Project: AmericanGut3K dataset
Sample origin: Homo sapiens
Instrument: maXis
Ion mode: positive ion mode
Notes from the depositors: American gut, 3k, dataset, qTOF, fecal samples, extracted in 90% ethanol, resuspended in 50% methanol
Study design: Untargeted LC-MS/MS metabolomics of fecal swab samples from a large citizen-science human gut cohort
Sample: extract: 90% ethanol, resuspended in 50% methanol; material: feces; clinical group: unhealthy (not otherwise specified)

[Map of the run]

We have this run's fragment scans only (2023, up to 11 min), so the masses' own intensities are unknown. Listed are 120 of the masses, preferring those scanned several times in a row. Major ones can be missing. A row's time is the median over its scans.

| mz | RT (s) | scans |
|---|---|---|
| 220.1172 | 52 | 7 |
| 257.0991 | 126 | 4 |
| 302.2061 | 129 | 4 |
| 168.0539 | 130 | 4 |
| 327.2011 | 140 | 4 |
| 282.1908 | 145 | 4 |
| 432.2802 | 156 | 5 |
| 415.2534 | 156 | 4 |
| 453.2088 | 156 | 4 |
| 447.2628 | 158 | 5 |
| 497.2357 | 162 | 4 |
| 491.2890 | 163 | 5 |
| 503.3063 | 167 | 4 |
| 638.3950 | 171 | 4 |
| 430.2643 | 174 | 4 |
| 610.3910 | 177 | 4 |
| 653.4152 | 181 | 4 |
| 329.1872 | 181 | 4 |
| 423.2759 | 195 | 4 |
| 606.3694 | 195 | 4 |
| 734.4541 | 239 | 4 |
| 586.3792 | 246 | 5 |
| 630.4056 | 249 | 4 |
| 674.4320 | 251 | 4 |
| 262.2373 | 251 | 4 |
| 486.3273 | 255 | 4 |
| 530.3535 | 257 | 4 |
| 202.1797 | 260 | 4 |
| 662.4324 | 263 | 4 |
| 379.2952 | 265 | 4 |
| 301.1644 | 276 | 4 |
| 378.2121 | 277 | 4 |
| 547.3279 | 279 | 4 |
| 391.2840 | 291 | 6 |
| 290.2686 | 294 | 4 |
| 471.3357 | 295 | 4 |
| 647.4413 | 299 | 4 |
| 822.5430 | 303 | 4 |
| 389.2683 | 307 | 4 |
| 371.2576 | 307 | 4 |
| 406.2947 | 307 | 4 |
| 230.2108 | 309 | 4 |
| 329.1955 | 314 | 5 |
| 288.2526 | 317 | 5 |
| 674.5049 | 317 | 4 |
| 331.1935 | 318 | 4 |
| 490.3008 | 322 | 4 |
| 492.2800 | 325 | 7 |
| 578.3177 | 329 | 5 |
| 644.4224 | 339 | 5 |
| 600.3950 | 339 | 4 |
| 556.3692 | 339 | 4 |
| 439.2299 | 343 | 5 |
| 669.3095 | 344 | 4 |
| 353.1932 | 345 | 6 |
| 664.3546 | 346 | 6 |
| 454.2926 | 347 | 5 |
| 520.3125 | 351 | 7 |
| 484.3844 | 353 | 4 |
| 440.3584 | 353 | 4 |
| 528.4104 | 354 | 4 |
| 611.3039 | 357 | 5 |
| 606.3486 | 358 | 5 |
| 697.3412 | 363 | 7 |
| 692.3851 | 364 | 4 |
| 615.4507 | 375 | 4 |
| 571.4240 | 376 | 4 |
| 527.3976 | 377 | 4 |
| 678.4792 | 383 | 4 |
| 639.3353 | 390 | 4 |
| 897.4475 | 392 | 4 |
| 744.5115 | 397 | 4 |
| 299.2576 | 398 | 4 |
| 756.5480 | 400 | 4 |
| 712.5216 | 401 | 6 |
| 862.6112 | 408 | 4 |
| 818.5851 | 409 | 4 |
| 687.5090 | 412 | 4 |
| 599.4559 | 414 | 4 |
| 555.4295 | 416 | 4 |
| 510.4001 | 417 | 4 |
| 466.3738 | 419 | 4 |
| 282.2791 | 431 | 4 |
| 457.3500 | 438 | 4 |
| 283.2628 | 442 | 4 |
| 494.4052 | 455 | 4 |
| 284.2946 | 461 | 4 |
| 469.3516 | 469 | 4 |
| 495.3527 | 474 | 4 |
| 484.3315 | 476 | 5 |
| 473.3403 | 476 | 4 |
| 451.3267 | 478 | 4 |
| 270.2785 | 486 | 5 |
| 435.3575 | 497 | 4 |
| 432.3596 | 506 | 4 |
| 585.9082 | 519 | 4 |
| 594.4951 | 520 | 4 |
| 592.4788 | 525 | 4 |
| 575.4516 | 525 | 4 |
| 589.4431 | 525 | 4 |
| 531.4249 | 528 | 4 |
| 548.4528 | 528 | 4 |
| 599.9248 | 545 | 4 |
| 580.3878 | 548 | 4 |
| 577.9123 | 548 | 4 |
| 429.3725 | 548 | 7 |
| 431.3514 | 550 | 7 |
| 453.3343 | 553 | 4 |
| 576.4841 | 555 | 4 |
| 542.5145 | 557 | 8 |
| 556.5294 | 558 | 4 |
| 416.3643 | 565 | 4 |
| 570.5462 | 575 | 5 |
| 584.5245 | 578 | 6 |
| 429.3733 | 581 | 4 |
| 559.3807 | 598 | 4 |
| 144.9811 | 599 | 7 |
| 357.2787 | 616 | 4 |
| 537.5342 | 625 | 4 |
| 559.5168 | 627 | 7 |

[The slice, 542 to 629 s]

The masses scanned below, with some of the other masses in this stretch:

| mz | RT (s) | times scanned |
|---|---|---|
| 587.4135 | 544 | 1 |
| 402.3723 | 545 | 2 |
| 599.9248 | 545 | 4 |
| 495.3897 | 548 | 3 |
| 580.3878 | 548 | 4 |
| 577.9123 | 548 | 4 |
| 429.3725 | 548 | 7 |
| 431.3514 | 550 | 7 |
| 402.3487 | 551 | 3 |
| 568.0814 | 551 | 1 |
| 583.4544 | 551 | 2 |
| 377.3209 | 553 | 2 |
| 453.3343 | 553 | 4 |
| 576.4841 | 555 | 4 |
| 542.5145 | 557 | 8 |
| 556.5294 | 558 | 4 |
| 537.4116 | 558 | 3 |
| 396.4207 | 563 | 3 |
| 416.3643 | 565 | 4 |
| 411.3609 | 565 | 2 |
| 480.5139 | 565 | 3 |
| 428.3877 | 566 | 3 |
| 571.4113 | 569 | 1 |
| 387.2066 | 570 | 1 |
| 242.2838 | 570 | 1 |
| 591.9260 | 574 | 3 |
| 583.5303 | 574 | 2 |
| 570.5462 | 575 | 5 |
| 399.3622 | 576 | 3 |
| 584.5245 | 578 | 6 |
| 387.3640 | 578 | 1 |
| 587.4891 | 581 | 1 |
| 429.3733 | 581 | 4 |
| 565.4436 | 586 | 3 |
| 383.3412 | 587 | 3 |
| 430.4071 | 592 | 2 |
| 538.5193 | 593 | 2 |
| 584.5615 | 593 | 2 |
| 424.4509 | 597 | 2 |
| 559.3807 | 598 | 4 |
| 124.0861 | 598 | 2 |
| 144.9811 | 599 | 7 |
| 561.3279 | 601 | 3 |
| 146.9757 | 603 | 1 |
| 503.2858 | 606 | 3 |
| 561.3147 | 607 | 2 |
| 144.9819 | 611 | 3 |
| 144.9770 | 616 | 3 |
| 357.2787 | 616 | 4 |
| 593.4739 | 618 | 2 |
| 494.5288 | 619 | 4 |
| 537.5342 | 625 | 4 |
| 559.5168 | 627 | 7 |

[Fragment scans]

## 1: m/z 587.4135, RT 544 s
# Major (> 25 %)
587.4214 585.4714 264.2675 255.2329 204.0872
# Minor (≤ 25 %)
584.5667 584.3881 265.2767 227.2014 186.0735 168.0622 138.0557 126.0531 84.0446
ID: Fragments with one fitting formula: 138.0557 C7H8NO2+, 84.0446 C4H6NO+.

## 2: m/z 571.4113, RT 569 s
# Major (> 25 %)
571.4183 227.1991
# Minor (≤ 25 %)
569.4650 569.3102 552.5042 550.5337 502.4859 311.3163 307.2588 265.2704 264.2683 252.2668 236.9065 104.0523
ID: Unassigned.

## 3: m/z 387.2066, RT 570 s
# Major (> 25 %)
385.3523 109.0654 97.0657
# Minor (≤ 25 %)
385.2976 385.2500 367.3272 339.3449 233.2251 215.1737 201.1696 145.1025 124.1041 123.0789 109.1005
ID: Fragments with one fitting formula: 109.1005 C8H13+, 109.0654 C7H9O+.

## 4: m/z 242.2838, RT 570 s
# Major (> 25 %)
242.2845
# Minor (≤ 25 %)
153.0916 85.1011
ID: The ion is C16H36N+. (p = 0.98). Likely class: Organonitrogen compounds. This scan alone may not settle the call.
Fragment ions:
  242.2845 = C16H36N+ (precursor)
  85.1011 = C6H13+

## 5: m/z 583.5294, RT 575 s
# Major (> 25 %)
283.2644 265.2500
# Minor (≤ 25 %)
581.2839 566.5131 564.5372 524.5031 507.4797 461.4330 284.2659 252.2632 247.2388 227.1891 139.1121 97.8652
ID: The ion is C36H71O5+.

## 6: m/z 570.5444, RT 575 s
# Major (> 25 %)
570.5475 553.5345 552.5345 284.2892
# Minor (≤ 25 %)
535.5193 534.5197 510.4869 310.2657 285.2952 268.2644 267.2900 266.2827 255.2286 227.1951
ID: Likely the lipid Cer 35:0;O3 (C35H71NO4, [M+H]+).

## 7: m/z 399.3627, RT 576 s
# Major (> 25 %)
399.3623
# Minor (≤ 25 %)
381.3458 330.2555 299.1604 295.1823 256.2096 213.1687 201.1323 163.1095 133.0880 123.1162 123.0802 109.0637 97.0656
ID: Likely formula C28H46O ([M+H]+, ion C28H47O+).

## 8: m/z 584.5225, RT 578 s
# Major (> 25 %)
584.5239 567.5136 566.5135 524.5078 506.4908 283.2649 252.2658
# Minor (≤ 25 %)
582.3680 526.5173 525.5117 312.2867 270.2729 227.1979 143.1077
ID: Ion formula probably C35H70NO5+. This scan alone may not settle the call.

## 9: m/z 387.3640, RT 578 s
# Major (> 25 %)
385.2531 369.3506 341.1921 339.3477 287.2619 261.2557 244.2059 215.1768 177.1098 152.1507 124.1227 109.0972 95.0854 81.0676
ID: Ion formula probably C27H47O+. This scan alone may not settle the call.

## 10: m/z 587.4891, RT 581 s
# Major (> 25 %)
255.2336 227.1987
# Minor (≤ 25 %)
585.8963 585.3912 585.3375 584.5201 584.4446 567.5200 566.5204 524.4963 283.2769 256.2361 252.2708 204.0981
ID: Ion formula probably C34H67O7+.

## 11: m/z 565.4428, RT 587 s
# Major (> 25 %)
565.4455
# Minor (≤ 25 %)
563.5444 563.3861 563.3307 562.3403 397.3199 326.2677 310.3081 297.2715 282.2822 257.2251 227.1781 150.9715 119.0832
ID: Ion formula probably C32H62NaO6+. Another ion of the same compound would help confirm this.

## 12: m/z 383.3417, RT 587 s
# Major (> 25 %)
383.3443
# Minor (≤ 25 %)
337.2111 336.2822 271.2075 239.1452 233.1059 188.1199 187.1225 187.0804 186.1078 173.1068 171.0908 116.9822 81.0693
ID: Fragments with one fitting formula: 173.1068 C11H13N2+, 171.0908 C11H11N2+, 81.0693 C6H9+. Tentative formulas, best first: C26H43N2+, score 0.40.

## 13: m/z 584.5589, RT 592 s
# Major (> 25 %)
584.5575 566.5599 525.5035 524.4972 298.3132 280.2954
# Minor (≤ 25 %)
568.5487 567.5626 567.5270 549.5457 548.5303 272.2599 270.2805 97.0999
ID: The ion is C36H74NO4+. This scan alone may not settle the call.

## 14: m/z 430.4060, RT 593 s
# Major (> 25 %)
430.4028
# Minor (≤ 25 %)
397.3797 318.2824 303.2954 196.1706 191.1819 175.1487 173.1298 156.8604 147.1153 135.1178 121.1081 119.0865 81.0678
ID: Ion formula probably C29H52NO+. This scan alone may not settle the call.

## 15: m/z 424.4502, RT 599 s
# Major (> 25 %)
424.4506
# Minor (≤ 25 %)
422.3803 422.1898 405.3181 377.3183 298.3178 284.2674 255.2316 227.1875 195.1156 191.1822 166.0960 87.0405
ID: Ion formula probably C28H58NO+. This scan alone may not settle the call.

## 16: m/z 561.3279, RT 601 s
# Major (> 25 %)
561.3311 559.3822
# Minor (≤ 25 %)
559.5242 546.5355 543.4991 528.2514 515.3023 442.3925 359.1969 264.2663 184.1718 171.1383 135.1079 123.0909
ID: Fragments with one fitting formula: 171.1383 C10H19O2+, 123.0909 C7H11N2+.

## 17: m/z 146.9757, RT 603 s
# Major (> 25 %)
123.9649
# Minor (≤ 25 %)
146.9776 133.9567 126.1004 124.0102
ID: Likely inorganic or metal-containing ion. This scan alone may not settle the call. (p = 0.54)

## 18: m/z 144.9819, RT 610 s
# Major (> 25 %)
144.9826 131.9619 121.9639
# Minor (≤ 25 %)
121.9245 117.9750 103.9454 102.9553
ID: Likely inorganic or metal-containing ion. (p = 0.80)

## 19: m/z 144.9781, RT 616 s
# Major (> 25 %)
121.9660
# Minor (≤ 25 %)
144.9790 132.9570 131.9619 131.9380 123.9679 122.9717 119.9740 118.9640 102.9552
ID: Likely inorganic or metal-containing ion. (p = 0.80)

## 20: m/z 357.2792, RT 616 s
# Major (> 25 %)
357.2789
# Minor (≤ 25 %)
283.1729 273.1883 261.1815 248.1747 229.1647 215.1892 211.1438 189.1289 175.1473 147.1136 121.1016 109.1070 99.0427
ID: Ion formula probably C24H37O2+. This scan alone may not settle the call.

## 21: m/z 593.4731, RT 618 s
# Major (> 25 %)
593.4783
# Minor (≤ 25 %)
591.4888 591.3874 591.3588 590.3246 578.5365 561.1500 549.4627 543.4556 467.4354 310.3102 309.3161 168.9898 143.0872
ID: Ion formula probably C36H65O6+. This scan alone may not settle the call.

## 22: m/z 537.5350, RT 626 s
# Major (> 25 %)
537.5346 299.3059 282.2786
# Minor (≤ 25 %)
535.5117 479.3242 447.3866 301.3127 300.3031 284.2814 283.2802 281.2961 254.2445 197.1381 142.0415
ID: [M+H]+ of C34H68N2O2; a weak lead is N-[2-(hexadecanoylamino)ethyl]hexadecanamide, CCCCCCCCCCCCCCCC(=O)NCCNC(=O)CCCCCCCCCCCCCCC or something close to it. (p = 0.65). Likely class: Fatty Acyls.
Fragment ions:
  537.5346 = C34H69N2O2+ (precursor)
  299.3059 = C18H39N2O+
  282.2786 = C18H36NO+
  281.2961 = C18H37N2+

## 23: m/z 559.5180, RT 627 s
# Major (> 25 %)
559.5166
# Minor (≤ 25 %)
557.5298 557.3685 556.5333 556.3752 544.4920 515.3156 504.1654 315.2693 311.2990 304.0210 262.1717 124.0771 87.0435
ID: Elutes with scan 22, and together they fit one molecule, C34H68N2O2, as [M+H]+ there and [M+Na]+ here. So this ion is probably C34H68N2NaO2+.

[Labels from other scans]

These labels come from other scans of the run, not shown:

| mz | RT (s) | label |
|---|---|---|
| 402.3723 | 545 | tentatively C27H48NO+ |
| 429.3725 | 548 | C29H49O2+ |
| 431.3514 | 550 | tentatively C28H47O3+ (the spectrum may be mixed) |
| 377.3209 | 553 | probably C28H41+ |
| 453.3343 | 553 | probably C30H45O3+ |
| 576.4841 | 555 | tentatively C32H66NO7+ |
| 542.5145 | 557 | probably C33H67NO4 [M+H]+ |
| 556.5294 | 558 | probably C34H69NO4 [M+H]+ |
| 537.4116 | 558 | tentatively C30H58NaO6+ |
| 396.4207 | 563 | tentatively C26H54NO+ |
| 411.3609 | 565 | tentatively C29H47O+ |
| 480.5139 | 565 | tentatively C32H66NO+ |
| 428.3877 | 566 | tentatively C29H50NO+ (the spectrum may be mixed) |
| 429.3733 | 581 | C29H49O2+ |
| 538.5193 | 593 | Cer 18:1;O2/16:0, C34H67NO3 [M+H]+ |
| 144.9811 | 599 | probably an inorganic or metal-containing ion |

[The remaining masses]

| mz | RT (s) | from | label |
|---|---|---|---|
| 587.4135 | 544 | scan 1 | unknown |
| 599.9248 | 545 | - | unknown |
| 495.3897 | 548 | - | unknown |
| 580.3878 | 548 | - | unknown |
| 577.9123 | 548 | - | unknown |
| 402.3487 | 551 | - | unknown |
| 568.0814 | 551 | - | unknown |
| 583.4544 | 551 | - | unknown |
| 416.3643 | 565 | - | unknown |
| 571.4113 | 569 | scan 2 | unknown |
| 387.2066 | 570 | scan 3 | unknown |
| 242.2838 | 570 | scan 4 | probably C16H36N+ |
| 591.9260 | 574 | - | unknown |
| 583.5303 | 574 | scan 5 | probably C36H71O5+ |
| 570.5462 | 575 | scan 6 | likely Cer 35:0;O3, C35H71NO4 [M+H]+ |
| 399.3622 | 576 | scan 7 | probably C28H46O [M+H]+ |
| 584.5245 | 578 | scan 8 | tentatively C35H70NO5+ |
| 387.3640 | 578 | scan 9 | tentatively C27H47O+ |
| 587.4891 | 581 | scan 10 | tentatively C34H67O7+ |
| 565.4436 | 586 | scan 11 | tentatively C32H62NaO6+ |
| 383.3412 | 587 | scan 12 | unknown |
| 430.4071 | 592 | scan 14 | tentatively C29H52NO+ |
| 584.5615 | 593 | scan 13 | probably C36H74NO4+ |
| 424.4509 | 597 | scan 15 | tentatively C28H58NO+ |
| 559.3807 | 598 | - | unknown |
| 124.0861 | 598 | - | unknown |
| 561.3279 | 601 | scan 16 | unknown |
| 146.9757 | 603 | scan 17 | probably an inorganic or metal-containing ion |
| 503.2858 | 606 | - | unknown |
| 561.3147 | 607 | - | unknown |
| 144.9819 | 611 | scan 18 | probably an inorganic or metal-containing ion |
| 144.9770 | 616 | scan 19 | probably an inorganic or metal-containing ion |
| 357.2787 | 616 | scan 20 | tentatively C24H37O2+ |
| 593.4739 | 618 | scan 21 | tentatively C36H65O6+ |
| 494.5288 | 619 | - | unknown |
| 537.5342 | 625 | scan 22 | tentatively N-[2-(hexadecanoylamino)ethyl]hexadecanamide or an isomer, C34H68N2O2 [M+H]+, usually a lab contaminant |
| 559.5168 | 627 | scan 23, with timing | probably [M+Na]+ of the molecule that gives 537.5342 (tentatively N-[2-(hexadecanoylamino)ethyl]hexadecanamide or an isomer), usually a lab contaminant |

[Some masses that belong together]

- At 625 s, 2 masses probably come from one molecule, tentatively N-[2-(hexadecanoylamino)ethyl]hexadecanamide or an isomer (C34H68N2O2), usually a lab contaminant: 537.5342 [M+H]+ and 559.5168 [M+Na]+.